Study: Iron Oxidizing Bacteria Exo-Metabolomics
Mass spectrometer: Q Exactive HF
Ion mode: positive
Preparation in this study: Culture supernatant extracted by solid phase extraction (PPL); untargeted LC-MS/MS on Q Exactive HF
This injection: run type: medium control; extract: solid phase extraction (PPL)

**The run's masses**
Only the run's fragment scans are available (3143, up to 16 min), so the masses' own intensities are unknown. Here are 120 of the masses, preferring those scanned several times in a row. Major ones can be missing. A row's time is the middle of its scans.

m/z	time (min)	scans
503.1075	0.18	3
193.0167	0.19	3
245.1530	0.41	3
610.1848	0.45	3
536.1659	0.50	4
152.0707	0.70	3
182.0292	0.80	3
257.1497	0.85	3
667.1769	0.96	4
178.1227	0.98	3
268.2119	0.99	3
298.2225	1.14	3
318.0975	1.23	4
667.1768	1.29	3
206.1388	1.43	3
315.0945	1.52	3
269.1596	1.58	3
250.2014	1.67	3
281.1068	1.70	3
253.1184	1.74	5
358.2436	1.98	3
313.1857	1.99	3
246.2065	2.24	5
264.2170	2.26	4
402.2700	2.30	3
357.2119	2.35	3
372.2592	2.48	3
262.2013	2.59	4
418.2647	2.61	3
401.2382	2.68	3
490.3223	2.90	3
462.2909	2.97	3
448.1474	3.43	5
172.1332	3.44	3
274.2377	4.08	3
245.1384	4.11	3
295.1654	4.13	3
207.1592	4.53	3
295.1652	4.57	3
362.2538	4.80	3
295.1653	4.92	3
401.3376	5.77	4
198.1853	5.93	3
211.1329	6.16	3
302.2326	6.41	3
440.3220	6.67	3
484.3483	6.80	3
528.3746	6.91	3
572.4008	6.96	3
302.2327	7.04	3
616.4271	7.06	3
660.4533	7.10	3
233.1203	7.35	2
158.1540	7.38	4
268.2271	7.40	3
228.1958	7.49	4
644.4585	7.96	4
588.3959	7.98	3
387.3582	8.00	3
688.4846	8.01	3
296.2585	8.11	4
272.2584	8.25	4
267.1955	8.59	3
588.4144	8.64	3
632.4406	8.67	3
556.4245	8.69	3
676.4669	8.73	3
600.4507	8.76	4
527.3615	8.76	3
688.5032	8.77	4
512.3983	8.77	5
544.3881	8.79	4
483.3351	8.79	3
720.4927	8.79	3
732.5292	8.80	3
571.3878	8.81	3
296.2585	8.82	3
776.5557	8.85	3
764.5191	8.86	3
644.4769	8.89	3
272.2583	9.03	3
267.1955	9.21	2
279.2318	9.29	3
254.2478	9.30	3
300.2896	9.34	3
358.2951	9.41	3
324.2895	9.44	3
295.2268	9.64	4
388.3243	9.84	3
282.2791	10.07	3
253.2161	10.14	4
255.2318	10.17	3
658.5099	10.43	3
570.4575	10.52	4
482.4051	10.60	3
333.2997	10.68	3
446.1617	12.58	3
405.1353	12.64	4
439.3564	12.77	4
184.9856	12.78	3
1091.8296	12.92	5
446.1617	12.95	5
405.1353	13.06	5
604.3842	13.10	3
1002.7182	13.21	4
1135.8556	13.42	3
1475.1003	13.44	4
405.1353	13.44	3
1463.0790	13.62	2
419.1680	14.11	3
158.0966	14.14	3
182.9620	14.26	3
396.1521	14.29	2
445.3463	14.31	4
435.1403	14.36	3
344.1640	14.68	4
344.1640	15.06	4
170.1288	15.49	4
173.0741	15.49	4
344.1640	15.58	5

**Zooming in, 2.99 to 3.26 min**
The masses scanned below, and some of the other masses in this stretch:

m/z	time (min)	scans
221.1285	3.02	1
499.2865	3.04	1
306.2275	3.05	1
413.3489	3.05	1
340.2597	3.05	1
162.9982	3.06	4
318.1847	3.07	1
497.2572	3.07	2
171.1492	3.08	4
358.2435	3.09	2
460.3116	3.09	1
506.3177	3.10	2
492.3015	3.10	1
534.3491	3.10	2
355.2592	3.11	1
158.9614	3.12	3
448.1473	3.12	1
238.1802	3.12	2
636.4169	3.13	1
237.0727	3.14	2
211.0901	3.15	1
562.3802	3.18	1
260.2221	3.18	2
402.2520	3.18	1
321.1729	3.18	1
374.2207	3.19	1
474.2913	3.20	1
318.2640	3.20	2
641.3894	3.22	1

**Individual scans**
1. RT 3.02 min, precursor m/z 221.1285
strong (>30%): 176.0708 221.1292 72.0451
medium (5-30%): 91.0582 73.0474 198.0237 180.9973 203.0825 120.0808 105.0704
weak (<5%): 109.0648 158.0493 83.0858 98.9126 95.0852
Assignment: Ion C12H17N2O2+, likely [M+H]+ of C12H16N2O2; structure open.
Candidates for C12H16N2O2 [M+H]+, with the chance of each:
  1-N,4-N-diethylbenzene-1,4-dicarboxamide, CCNC(=O)c1ccc(C(=O)NCC)cc1 0.12
  1-N,1-N,4-N,4-N-tetramethylbenzene-1,4-dicarboxamide, CN(C)C(=O)c1ccc(C(=O)N(C)C)cc1 0.05
  other 0.83
Peak assignments:
  221.1292: C12H17N2O2+ precursor
  176.0708: C10H10NO2+ (loss of C2H7N)
  120.0808: C8H10N+
  109.0648: C7H9O+
  105.0704: C8H9+
  83.0858: C6H11+
  72.0451: C3H6NO+

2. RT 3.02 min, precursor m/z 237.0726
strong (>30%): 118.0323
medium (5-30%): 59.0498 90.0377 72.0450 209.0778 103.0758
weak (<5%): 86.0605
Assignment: Ion C8H17N2O2S2+, likely [M+H]+ of C8H16N2O2S2; structure open.
Candidates for C8H16N2O2S2 [M+H]+, with the chance of each:
  CN(C=O)CCSSCCN(C)C=O (in silico) 0.13
  other 0.87
Peak assignments:
  209.0778: C7H17N2OS2+ (loss of CO)
  118.0323: C4H8NOS+
  103.0758: C5H11O2+
  90.0377: C3H8NS+
  72.0450: C3H6NO+
  59.0498: C3H7O+

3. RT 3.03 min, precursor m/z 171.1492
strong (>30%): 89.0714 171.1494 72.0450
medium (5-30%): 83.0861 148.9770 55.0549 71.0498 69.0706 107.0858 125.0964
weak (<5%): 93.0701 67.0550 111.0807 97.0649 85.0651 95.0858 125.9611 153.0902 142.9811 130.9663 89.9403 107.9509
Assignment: Ion C9H19N2O+, likely [M+H]+ of C9H18N2O; structure open.
Candidates for C9H18N2O [M+H]+, with the chance of each:
  3-Cyclohexyl-1,1-dimethylurea, CN(C)C(=O)NC1CCCCC1 0.48
  other 0.52
Peak assignments:
  171.1494: C9H19N2O+ precursor
  125.0964: C8H13O+ (loss of CH6N2)
  107.0858: C8H11+
  93.0701: C7H9+
  89.0714: C3H9N2O+ (loss of C6H10)
  83.0861: C6H11+ (loss of C3H8N2O)
  72.0450: C3H6NO+ (loss of C6H13N)
  71.0498: C4H7O+
  69.0706: C5H9+
  67.0550: C5H7+
  55.0549: C4H7+

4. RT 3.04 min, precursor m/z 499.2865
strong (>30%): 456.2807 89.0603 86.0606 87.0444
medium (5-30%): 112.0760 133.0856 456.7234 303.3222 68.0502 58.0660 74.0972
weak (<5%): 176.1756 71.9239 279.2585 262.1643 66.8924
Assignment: Fragments with one fitting formula: 112.0760 C6H10NO+, 89.0603 C4H9O2+, 87.0444 C4H7O2+, 86.0606 C4H8NO+, 68.0502 C4H6N+. Commonly read as 89.0603 (polyethylene glycol unit), though other structures fit. Ranked ion formulas (unconfirmed): C21H43N2O11+, score 0.33.

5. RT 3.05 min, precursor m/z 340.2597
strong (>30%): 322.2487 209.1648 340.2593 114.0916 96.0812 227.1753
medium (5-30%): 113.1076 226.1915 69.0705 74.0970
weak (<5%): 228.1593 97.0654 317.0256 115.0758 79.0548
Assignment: Composition C18H34N3O3+; not identified further. Likely class: Lactams.
Peak assignments:
  340.2593: C18H34N3O3+ precursor
  227.1753: C12H23N2O2+
  226.1915: C12H24N3O+
  209.1648: C12H21N2O+
  114.0916: C6H12NO+
  113.1076: C6H13N2+
  96.0812: C6H10N+
  74.0970: C4H12N+
  69.0705: C5H9+

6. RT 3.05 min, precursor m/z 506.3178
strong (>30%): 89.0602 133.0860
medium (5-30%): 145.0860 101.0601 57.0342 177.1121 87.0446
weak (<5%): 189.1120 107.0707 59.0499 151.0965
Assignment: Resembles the [M+NH4]+ spectrum of undecaethylene glycol (OCCOCCOCCOCCOCCOCCOCCOCCOCCOCCOCCO, m/z 520.3328); the precursor differs by -CH2. So [M+NH4]+ of C21H44O12. The link is tentative.
Peak assignments:
  177.1121: C8H17O4+
  133.0860: C6H13O3+
  89.0602: C4H9O2+
  87.0446: C4H7O2+
  59.0499: C3H7O+

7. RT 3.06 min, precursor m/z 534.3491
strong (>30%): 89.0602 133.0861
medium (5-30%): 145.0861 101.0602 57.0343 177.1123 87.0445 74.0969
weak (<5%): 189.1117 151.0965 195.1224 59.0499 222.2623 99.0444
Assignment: Ion C23H52NO12+, likely [M+NH4]+ of C23H48O12; structure open.
Candidates for C23H48O12 [M+NH4]+, with the chance of each:
  COCCOCCOCCOCCOCCOCCOCCOCCOCCOCCOCCO 0.17
  CC(O)COCCOCCOCCOCCOCCOCCOCCOCCOCCOCCO 0.08
  other 0.75
Peak assignments:
  177.1123: C8H17O4+
  145.0861: C7H13O3+
  133.0861: C6H13O3+
  101.0602: C5H9O2+
  89.0602: C4H9O2+
  87.0445: C4H7O2+
  57.0343: C3H5O+

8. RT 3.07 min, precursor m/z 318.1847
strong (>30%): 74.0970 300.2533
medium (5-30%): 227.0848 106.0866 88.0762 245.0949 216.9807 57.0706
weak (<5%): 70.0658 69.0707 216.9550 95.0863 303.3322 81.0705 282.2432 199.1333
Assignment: Fragments with one fitting formula: 106.0866 C4H12NO2+, 88.0762 C4H10NO+, 74.0970 C4H12N+.

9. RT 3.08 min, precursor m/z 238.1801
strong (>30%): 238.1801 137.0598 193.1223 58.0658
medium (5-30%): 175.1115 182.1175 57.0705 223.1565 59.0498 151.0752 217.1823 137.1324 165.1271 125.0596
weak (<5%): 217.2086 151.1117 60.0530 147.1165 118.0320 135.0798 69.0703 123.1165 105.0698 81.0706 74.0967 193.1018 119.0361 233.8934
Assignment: Ion C14H24NO2+, likely [M+H]+ of C14H23NO2; structure open.
Peak assignments:
  238.1801: C14H24NO2+ precursor
  223.1565: C13H21NO2+•
  193.1223: C12H17O2+ (loss of C2H7N)
  182.1175: C10H16NO2+ (loss of C4H8)
  175.1115: C12H15O+
  165.1271: C11H17O+ (loss of C3H7NO)
  151.1117: C10H15O+ (loss of C4H9NO)
  151.0752: C9H11O2+ (loss of C5H13N)
  147.1165: C11H15+ (loss of C3H9NO2)
  137.1324: C10H17+
  137.0598: C8H9O2+
  125.0596: C7H9O2+
  59.0498: C3H7O+
  58.0658: C3H8N+
  57.0705: C4H9+

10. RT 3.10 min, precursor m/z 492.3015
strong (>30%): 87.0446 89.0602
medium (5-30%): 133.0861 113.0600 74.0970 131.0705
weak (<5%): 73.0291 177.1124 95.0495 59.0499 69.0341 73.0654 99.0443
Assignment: [M+NH4]+ of C20H42O12; a weak lead is OCCOCCOCCOCCOCCOOCCOCCOCCOCCOCCO or something close to it. Likely class: Organooxygen compounds.
Candidates for C20H42O12 [M+NH4]+, with the chance of each:
  OCCOCCOCCOCCOCCOOCCOCCOCCOCCOCCO 0.20
  other 0.80
Peak assignments:
  133.0861: C6H13O3+
  131.0705: C6H11O3+
  113.0600: C6H9O2+
  89.0602: C4H9O2+
  87.0446: C4H7O2+

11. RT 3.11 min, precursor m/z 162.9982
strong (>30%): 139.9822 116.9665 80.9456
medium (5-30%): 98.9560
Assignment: Reads as inorganic or metal-containing ion.

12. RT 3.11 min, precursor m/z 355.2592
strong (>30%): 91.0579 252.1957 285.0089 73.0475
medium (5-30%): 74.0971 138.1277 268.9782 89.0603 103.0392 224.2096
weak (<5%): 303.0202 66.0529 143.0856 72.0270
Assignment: Fragments with one fitting formula: 103.0392 C4H7O3+, 89.0603 C4H9O2+, 74.0971 C4H12N+.

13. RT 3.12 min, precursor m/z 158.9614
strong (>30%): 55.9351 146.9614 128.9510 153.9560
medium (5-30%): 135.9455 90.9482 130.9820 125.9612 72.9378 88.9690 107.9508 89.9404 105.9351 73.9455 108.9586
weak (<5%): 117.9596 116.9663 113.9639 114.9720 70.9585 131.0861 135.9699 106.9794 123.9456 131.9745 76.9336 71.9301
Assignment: Reads as salt cluster ion.

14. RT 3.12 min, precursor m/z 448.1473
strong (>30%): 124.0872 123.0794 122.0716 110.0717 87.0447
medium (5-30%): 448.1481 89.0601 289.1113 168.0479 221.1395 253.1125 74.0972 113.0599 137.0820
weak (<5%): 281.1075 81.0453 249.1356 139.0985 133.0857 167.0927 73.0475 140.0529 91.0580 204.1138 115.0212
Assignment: Fragments with one fitting formula: 124.0872 C6H10N3+, 122.0716 C6H8N3+, 113.0599 C6H9O2+, 110.0717 C5H8N3+, 89.0601 C4H9O2+, 87.0447 C4H7O2+. Commonly read as 110.0717 (histidine immonium), though other structures fit. Ranked ion formulas (unconfirmed): C20H26N5O3S2+, score 0.38.

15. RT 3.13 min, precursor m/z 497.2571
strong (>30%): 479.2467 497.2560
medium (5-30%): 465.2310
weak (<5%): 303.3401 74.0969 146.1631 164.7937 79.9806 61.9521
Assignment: Appears at about the same time as scan 10, and the two masses fit one molecule, C20H42O12, as [M+NH4]+ there and [M+Na]+ here. [M+Na]+ of C20H42O12; a weak lead is OCCOCCOCCOCCOCCOOCCOCCOCCOCCOCCO or something close to it. Another ion of the same compound would help confirm this.
Peak assignments:
  497.2560: C20H42NaO12+ precursor
  479.2467: C20H40NaO11+ (loss of H2O)
  465.2310: C19H38NaO11+ (loss of CH4O)

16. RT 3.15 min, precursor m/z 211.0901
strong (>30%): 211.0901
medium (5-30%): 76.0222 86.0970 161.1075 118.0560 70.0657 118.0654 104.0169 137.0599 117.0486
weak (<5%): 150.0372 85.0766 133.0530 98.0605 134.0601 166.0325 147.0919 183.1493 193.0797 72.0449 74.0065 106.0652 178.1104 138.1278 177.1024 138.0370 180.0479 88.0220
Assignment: Composition C10H15N2OS+; not identified further.
Peak assignments:
  211.0901: C10H15N2OS+ precursor
  193.0797: C10H13N2S+ (loss of H2O)
  180.0479: C9H10NOS+ (loss of CH5N)
  177.1024: C10H13N2O+ (loss of H2S)
  166.0325: C8H8NOS+ (loss of C2H7N)
  161.1075: C10H13N2+ (loss of H2OS)
  150.0372: C8H8NS+ (loss of C2H7NO)
  147.0919: C9H11N2+ (loss of CH4OS)
  138.0370: C7H8NS+ (loss of C3H7NO)
  134.0601: C8H8NO+ (loss of C2H7NS)
  133.0530: C8H7NO+•
  118.0654: C8H8N+ (loss of C2H7NOS)
  117.0486: C4H9N2S+ (loss of C6H6O)
  106.0652: C7H8N+
  104.0169: C3H6NOS+
  98.0605: C5H8NO+
  88.0220: C3H6NS+
  86.0970: C5H12N+
  85.0766: C4H9N2+
  76.0222: C2H6NS+
  74.0065: C2H4NS+
  72.0449: C3H6NO+
  70.0657: C4H8N+

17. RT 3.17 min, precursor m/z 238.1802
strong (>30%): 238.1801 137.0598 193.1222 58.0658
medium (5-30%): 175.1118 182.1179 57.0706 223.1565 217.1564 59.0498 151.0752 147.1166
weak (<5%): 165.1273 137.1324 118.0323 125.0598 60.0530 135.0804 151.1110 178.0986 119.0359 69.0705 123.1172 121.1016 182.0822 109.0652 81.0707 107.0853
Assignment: Ion C14H24NO2+, likely [M+H]+ of C14H23NO2; structure open.
Peak assignments:
  238.1801: C14H24NO2+ precursor
  223.1565: C13H21NO2+•
  193.1222: C12H17O2+ (loss of C2H7N)
  182.1179: C10H16NO2+ (loss of C4H8)
  175.1118: C12H15O+
  165.1273: C11H17O+ (loss of C3H7NO)
  151.0752: C9H11O2+ (loss of C5H13N)
  147.1166: C11H15+ (loss of C3H9NO2)
  137.1324: C10H17+
  137.0598: C8H9O2+
  135.0804: C9H11O+
  125.0598: C7H9O2+
  59.0498: C3H7O+
  58.0658: C3H8N+
  57.0706: C4H9+

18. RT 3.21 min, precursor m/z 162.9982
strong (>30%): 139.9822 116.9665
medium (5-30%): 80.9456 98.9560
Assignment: Reads as inorganic or metal-containing ion.

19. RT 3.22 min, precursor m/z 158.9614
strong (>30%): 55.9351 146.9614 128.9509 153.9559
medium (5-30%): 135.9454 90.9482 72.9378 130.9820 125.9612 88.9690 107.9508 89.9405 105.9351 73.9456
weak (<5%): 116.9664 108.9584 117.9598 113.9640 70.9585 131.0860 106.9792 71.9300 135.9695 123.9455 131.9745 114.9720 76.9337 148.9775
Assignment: Reads as salt cluster ion.

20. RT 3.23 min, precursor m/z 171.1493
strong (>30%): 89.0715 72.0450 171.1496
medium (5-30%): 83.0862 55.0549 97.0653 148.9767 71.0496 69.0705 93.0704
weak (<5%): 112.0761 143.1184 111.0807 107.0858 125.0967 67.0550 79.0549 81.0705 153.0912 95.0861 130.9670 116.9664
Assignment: Ion C9H19N2O+, likely [M+H]+ of C9H18N2O; structure open.
Candidates for C9H18N2O [M+H]+, with the chance of each:
  3-Cyclohexyl-1,1-dimethylurea, CN(C)C(=O)NC1CCCCC1 0.48
  other 0.52
Peak assignments:
  171.1496: C9H19N2O+ precursor
  143.1184: C7H15N2O+ (loss of C2H4)
  112.0761: C6H10NO+ (loss of C3H9N)
  111.0807: C7H11O+ (loss of C2H8N2)
  97.0653: C6H9O+ (loss of C3H10N2)
  93.0704: C7H9+
  89.0715: C3H9N2O+ (loss of C6H10)
  83.0862: C6H11+ (loss of C3H8N2O)
  72.0450: C3H6NO+ (loss of C6H13N)
  71.0496: C4H7O+
  69.0705: C5H9+
  55.0549: C4H7+

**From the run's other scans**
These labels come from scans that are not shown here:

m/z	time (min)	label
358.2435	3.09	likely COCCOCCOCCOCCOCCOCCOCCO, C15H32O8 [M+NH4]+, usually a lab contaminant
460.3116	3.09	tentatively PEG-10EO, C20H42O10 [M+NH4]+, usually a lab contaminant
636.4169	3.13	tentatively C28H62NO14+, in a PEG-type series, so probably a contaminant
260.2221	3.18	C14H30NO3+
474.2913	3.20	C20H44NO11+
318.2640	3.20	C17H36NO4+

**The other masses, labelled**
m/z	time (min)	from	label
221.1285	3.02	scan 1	probably C12H16N2O2 [M+H]+
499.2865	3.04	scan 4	unlabelled
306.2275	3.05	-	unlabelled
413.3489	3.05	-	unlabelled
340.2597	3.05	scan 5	C18H34N3O3+
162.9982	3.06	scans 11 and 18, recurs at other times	probably an inorganic or metal-containing ion (perhaps background, or a peak's tail)
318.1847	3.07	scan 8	unlabelled
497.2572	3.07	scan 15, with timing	probably [M+Na]+ of the molecule that gives 492.3015 (tentatively OCCOCCOCCOCCOCCOOCCOCCOCCOCCOCCO or an isomer), usually a lab contaminant
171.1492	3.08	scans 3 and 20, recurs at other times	probably C9H18N2O [M+H]+ (perhaps background, or a peak's tail)
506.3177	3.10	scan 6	probably C21H44O12 [M+NH4]+, in a PEG-type series, so probably a contaminant
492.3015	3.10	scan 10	tentatively OCCOCCOCCOCCOCCOOCCOCCOCCOCCOCCO or an isomer, C20H42O12 [M+NH4]+, usually a lab contaminant
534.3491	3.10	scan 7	probably C23H48O12 [M+NH4]+, in a PEG-type series, so probably a contaminant
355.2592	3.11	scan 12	unlabelled
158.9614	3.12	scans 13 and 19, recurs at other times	probably a salt cluster ion (perhaps background, or a peak's tail)
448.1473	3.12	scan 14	unlabelled
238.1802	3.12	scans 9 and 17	probably C14H23NO2 [M+H]+
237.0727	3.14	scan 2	probably C8H16N2O2S2 [M+H]+
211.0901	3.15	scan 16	C10H15N2OS+
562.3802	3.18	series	likely an ethoxylated polymer, one of a series 44.026 Da apart in neutral mass
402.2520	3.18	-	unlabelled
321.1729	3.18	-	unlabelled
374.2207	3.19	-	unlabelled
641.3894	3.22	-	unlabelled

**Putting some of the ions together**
- At 3.10 min, 2 masses probably come from one molecule, tentatively OCCOCCOCCOCCOCCOOCCOCCOCCOCCOCCO or an isomer (C20H42O12), usually a lab contaminant: 492.3015 [M+NH4]+ and 497.2572 [M+Na]+.